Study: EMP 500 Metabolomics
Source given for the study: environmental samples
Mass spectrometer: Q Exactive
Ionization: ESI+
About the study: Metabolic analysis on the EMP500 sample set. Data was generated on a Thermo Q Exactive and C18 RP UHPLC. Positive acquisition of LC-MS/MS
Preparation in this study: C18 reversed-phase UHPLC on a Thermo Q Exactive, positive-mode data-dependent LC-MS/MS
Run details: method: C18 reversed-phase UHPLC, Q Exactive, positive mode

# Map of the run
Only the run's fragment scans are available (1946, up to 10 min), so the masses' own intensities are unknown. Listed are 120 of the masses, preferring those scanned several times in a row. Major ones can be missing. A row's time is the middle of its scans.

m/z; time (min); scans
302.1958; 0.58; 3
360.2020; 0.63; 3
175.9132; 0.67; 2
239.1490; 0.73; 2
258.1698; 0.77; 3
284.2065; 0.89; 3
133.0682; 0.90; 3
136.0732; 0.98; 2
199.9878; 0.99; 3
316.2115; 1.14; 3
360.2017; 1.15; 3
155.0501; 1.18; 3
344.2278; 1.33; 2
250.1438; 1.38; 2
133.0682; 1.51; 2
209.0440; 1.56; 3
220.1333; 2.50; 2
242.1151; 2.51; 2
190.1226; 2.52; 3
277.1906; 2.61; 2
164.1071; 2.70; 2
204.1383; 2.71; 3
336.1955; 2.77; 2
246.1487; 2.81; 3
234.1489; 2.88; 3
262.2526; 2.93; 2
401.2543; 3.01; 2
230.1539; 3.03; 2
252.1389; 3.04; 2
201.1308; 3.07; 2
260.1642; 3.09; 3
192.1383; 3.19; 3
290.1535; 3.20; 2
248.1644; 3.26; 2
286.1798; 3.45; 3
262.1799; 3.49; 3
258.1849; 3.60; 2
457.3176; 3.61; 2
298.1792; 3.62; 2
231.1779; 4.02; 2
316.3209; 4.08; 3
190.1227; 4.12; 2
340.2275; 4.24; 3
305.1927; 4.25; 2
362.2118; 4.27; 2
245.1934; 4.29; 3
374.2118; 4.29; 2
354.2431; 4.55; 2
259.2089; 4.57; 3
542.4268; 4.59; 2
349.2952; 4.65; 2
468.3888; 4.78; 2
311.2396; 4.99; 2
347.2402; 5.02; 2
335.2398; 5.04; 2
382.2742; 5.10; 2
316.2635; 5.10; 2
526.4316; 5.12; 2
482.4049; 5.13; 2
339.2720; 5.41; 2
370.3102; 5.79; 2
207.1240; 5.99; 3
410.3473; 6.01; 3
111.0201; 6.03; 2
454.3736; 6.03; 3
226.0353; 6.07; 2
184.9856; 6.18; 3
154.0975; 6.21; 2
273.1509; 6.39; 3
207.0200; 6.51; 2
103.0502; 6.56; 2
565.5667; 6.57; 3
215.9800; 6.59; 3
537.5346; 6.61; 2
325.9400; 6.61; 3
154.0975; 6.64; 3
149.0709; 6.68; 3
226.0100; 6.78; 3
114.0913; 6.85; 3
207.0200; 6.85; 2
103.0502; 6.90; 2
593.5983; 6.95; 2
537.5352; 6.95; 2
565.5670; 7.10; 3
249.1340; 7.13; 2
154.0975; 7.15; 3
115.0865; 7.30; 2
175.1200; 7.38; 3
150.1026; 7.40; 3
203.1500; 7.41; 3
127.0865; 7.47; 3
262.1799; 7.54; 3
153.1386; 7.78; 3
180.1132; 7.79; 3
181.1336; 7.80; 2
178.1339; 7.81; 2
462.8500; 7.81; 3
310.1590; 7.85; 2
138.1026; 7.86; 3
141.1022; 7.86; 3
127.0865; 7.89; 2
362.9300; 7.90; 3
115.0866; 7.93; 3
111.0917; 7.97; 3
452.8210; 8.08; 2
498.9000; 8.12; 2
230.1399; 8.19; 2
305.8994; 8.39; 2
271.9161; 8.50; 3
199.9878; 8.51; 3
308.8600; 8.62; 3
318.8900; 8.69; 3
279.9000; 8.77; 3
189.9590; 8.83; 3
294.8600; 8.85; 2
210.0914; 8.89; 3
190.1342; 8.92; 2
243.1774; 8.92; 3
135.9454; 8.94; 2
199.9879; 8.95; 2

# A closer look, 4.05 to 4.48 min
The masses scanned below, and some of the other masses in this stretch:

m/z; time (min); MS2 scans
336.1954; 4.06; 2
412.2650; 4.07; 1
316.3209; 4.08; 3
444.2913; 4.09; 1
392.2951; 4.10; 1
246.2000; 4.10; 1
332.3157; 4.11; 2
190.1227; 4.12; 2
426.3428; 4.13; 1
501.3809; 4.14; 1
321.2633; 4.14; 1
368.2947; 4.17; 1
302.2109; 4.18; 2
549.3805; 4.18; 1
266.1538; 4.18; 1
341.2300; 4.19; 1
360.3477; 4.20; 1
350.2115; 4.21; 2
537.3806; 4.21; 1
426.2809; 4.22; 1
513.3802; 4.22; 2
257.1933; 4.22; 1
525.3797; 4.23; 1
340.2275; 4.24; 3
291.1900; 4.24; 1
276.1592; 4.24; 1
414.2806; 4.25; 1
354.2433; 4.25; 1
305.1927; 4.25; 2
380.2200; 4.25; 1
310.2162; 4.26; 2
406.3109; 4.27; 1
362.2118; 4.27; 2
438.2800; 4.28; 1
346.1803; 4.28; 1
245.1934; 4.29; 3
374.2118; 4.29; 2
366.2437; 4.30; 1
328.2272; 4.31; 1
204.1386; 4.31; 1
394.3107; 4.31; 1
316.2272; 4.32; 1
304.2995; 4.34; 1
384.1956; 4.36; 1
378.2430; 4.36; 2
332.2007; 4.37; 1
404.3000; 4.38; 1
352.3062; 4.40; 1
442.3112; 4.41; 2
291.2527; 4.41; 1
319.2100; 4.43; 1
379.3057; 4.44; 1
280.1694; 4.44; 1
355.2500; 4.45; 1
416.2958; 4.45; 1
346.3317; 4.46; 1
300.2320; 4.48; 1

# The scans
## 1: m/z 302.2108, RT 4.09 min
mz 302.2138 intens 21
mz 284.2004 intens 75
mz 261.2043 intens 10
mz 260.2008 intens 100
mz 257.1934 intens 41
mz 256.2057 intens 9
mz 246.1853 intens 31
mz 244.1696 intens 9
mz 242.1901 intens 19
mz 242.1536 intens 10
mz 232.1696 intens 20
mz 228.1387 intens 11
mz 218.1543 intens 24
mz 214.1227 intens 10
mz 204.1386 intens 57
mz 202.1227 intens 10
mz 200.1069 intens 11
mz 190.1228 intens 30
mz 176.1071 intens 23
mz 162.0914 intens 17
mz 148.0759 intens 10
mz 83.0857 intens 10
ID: Ion formula probably C19H28NO2+.

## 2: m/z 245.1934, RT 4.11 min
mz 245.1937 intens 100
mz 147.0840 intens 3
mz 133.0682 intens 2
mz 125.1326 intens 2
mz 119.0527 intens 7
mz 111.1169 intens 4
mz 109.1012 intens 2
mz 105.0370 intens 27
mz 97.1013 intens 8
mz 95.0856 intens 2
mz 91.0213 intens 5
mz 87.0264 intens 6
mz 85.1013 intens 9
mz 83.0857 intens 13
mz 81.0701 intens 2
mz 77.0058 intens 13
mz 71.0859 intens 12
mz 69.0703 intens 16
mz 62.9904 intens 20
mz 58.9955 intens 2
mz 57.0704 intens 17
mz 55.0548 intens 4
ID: Ion formula probably C14H29OS+.

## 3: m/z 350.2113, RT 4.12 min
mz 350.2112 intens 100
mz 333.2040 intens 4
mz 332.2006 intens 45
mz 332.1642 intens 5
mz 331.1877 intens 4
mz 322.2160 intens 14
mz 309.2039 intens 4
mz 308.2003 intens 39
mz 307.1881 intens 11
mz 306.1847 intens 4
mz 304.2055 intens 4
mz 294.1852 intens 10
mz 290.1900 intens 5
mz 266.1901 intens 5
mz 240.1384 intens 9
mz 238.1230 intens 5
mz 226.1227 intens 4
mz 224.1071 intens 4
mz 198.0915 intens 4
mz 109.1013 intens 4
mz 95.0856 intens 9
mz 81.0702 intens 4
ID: Composition C23H28NO2+; not identified further.

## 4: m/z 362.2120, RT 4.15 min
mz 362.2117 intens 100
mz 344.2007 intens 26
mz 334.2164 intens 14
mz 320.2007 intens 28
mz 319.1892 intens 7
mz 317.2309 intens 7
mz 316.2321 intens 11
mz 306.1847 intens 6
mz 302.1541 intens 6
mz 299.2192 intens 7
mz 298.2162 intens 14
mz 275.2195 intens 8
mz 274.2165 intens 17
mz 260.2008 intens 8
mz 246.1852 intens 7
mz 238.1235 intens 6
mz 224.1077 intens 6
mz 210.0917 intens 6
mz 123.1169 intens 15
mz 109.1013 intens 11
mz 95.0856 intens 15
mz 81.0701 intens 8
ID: Ion formula probably C24H28NO2+.

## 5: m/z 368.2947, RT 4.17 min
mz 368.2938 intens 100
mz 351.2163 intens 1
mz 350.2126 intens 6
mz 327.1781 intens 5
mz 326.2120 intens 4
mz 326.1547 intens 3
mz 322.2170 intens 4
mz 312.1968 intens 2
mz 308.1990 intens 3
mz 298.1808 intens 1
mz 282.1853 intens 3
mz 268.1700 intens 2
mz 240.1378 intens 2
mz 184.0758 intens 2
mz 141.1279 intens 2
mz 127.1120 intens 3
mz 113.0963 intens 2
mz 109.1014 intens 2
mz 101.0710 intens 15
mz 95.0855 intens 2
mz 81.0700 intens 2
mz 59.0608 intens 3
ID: By mass alone: 141.1279 C9H17O+, 127.1120 C8H15O+, 101.0710 C4H9N2O+, 95.0855 C7H11+, 59.0608 C2H7N2+.

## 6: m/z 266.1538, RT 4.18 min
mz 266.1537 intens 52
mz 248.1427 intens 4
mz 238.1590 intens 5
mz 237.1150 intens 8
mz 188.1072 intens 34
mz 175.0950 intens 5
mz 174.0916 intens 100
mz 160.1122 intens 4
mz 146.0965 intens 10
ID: Composition C18H20NO+; not identified further.

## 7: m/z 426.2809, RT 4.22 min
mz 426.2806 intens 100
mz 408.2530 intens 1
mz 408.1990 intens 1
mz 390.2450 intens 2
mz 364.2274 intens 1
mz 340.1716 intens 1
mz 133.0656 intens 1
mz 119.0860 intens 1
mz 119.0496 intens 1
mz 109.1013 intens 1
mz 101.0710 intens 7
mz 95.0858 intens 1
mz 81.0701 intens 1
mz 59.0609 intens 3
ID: By mass alone: 109.1013 C8H13+, 101.0710 C4H9N2O+, 95.0858 C7H11+, 81.0701 C6H9+, 59.0609 C2H7N2+.

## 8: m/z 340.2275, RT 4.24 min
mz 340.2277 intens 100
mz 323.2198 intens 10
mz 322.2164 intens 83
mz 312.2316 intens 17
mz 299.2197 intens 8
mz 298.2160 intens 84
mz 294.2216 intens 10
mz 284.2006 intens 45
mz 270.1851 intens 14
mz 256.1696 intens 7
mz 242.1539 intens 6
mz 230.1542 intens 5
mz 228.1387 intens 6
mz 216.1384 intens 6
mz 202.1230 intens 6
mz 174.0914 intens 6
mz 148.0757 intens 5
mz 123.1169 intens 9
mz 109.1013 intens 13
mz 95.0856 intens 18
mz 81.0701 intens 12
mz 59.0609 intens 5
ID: Composition C22H30NO2+; not identified further.

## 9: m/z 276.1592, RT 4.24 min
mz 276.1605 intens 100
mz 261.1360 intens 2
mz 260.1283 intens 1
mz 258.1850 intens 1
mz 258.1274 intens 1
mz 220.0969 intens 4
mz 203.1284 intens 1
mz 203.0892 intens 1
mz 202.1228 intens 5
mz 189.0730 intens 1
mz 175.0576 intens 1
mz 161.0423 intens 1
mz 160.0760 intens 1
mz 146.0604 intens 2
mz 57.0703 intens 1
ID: Likely formula C16H21NO3 ([M+H]+, ion C16H22NO3+).

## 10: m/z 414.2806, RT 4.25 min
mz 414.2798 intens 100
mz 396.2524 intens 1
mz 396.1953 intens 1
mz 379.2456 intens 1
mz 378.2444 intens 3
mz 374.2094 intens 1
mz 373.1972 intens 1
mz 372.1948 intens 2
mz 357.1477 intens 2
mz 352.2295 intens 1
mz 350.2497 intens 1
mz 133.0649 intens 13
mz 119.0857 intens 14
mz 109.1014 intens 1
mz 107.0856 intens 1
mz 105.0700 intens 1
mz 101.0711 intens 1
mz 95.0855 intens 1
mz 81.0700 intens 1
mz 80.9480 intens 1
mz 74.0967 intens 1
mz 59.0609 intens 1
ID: By mass alone: 119.0857 C9H11+, 105.0700 C8H9+, 101.0711 C4H9N2O+, 74.0967 C4H12N+, 59.0609 C2H7N2+.

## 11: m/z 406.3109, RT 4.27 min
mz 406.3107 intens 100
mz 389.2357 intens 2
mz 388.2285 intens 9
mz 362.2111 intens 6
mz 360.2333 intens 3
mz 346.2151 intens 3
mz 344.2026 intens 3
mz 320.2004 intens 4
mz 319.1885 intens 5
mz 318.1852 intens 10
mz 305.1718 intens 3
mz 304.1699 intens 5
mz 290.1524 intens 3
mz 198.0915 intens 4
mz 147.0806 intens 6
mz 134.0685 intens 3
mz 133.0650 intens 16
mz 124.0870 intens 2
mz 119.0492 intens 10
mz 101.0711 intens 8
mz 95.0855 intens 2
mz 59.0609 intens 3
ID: By mass alone: 124.0870 C6H10N3+, 101.0711 C4H9N2O+, 95.0855 C7H11+, 59.0609 C2H7N2+.

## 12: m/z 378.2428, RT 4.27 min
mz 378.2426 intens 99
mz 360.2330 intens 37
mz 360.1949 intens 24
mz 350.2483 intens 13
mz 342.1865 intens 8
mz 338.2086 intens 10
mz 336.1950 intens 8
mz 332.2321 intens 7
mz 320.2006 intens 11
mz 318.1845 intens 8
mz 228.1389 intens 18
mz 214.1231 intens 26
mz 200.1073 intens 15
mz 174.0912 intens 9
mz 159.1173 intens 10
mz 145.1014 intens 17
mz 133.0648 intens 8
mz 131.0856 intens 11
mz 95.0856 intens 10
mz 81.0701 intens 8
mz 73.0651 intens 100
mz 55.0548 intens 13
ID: Ion formula probably C25H32NO2+.

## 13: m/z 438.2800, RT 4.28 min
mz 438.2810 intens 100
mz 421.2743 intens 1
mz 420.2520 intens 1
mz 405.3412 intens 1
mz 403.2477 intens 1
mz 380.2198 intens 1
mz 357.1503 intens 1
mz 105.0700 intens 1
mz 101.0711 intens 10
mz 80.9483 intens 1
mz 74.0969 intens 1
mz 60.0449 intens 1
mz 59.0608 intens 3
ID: By mass alone: 105.0700 C8H9+, 101.0711 C4H9N2O+, 74.0969 C4H12N+, 60.0449 C2H6NO+, 59.0608 C2H7N2+.

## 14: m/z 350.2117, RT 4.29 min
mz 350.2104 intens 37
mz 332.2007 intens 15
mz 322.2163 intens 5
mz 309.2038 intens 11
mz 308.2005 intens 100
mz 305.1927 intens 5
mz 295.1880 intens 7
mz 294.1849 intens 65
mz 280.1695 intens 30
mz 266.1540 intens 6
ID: Composition C23H28NO2+; not identified further.

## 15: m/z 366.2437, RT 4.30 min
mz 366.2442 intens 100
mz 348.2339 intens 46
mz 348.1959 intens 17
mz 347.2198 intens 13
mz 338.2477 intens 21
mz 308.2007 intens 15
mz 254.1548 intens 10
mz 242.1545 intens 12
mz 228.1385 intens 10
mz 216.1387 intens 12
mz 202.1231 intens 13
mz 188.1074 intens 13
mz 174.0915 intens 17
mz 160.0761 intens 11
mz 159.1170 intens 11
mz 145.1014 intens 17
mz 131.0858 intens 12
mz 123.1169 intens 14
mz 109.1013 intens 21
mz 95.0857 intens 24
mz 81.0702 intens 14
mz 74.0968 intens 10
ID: Ion formula probably C24H32NO2+.

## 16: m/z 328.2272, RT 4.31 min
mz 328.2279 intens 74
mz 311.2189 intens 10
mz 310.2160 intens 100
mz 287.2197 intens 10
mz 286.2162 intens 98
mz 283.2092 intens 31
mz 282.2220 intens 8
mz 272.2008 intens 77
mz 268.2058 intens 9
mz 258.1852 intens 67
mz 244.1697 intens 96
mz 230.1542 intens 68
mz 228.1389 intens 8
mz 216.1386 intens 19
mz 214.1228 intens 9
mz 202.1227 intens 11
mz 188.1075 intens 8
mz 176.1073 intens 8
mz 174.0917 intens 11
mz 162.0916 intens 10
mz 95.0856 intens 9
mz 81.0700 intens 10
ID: Composition C21H30NO2+; not identified further.

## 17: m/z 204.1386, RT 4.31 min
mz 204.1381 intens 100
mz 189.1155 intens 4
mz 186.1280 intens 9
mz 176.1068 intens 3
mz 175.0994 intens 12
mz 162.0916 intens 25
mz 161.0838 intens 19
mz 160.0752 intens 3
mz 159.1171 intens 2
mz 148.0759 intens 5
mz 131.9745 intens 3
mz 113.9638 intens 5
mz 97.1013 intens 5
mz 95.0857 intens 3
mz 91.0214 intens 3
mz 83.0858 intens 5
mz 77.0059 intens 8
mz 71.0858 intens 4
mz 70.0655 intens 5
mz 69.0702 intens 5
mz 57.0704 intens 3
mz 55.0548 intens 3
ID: Composition C13H18NO+; not identified further.

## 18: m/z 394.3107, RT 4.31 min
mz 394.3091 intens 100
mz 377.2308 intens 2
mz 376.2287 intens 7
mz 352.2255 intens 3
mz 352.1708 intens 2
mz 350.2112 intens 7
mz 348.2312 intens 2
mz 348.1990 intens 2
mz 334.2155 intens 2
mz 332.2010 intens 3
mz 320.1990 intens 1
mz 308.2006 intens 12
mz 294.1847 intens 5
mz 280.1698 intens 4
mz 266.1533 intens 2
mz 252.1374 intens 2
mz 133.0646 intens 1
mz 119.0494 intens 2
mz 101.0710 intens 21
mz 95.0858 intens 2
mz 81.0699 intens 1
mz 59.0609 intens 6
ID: By mass alone: 101.0710 C4H9N2O+, 95.0858 C7H11+, 81.0699 C6H9+, 59.0609 C2H7N2+.

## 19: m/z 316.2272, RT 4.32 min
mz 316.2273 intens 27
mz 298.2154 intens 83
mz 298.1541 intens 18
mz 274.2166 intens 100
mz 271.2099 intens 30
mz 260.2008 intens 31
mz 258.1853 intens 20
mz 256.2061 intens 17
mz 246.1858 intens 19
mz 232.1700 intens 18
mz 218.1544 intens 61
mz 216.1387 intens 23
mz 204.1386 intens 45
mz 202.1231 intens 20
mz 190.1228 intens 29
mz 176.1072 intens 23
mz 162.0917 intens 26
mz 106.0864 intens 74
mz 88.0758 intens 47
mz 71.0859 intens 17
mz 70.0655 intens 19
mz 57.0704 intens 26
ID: Composition C20H30NO2+; not identified further.

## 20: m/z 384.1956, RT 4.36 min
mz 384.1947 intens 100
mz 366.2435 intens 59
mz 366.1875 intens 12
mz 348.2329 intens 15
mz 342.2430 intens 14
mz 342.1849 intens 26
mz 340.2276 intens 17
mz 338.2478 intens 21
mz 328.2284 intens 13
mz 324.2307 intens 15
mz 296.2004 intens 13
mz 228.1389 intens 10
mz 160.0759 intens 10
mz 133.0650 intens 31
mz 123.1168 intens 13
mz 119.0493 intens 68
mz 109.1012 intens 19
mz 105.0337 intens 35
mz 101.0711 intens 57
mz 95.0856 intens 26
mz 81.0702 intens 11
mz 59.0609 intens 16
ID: Neutral losses: C2H2O to 342.1849. Ion formula probably C24H27NNaO2+. Another ion of the same compound would help confirm this.

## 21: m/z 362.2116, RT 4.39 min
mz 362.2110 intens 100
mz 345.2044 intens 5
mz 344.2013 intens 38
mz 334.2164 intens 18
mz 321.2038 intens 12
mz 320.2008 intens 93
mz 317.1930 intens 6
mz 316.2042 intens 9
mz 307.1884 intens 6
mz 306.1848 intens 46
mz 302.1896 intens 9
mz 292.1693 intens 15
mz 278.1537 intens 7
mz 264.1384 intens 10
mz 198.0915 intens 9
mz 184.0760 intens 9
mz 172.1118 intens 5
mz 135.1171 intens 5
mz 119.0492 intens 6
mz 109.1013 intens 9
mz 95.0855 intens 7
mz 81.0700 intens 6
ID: Composition C24H28NO2+; not identified further.

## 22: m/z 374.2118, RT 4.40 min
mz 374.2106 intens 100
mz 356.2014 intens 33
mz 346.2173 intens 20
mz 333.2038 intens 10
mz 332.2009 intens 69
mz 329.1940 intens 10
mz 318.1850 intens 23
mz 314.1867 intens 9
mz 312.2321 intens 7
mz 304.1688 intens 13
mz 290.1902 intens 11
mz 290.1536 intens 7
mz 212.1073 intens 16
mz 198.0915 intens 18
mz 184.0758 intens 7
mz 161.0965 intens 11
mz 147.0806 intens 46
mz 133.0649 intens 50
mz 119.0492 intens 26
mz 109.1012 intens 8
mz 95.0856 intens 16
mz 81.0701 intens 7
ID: Ion formula probably C25H28NO2+.

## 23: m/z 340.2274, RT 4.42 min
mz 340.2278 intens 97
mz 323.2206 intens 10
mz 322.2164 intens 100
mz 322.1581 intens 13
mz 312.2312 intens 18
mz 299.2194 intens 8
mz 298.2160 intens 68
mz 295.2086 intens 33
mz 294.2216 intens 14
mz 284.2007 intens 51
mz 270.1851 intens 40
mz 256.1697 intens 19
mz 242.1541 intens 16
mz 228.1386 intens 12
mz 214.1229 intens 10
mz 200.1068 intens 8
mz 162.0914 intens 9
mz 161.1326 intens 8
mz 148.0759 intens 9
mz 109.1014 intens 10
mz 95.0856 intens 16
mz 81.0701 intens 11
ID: Composition C22H30NO2+; not identified further.

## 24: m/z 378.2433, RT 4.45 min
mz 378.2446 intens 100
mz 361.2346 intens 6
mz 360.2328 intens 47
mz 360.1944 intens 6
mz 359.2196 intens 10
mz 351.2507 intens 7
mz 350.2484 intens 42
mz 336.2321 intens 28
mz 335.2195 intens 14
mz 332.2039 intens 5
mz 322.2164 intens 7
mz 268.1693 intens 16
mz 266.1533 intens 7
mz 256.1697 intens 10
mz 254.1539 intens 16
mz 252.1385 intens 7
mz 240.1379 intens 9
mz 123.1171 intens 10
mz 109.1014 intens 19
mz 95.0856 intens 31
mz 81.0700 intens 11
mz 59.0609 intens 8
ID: Ion formula probably C25H32NO2+.

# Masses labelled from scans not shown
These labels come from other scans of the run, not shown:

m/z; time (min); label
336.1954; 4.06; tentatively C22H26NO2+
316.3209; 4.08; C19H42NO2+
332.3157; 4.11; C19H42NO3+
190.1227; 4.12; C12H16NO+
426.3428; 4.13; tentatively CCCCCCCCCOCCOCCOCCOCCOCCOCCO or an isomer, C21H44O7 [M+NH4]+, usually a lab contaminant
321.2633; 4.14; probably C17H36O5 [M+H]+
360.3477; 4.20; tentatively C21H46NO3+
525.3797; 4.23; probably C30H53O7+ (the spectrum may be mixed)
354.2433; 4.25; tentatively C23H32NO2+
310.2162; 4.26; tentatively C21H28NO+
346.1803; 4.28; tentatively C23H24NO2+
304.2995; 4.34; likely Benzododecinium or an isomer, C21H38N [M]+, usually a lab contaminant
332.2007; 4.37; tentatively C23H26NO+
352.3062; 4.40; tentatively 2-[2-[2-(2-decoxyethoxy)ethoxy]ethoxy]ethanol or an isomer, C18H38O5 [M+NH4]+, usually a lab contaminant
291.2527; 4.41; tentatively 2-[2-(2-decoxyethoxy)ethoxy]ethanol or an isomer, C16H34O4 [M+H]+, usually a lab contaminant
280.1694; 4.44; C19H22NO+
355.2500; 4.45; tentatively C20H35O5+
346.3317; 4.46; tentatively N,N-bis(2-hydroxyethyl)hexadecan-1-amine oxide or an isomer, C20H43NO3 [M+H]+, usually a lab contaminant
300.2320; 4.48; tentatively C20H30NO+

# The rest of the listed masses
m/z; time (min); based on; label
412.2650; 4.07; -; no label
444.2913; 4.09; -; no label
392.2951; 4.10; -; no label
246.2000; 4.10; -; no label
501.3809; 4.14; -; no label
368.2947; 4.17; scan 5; no label
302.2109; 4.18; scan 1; tentatively C19H28NO2+
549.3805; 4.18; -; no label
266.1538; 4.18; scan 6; C18H20NO+
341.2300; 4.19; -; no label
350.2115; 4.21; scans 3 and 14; C23H28NO2+
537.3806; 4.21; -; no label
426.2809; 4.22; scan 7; no label
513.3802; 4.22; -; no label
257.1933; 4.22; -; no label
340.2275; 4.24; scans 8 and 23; C22H30NO2+
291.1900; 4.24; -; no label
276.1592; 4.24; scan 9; probably C16H21NO3 [M+H]+
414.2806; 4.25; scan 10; no label
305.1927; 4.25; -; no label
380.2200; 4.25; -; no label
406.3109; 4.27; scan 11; no label
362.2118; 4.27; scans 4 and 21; tentatively C24H28NO2+
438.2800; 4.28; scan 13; no label
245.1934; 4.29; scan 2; tentatively C14H29OS+
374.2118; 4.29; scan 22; tentatively C25H28NO2+
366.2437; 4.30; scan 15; tentatively C24H32NO2+
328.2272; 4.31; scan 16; C21H30NO2+
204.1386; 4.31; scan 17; C13H18NO+
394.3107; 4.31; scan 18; no label
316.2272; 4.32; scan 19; C20H30NO2+
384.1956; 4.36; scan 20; tentatively C24H27NNaO2+
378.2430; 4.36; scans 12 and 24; tentatively C25H32NO2+
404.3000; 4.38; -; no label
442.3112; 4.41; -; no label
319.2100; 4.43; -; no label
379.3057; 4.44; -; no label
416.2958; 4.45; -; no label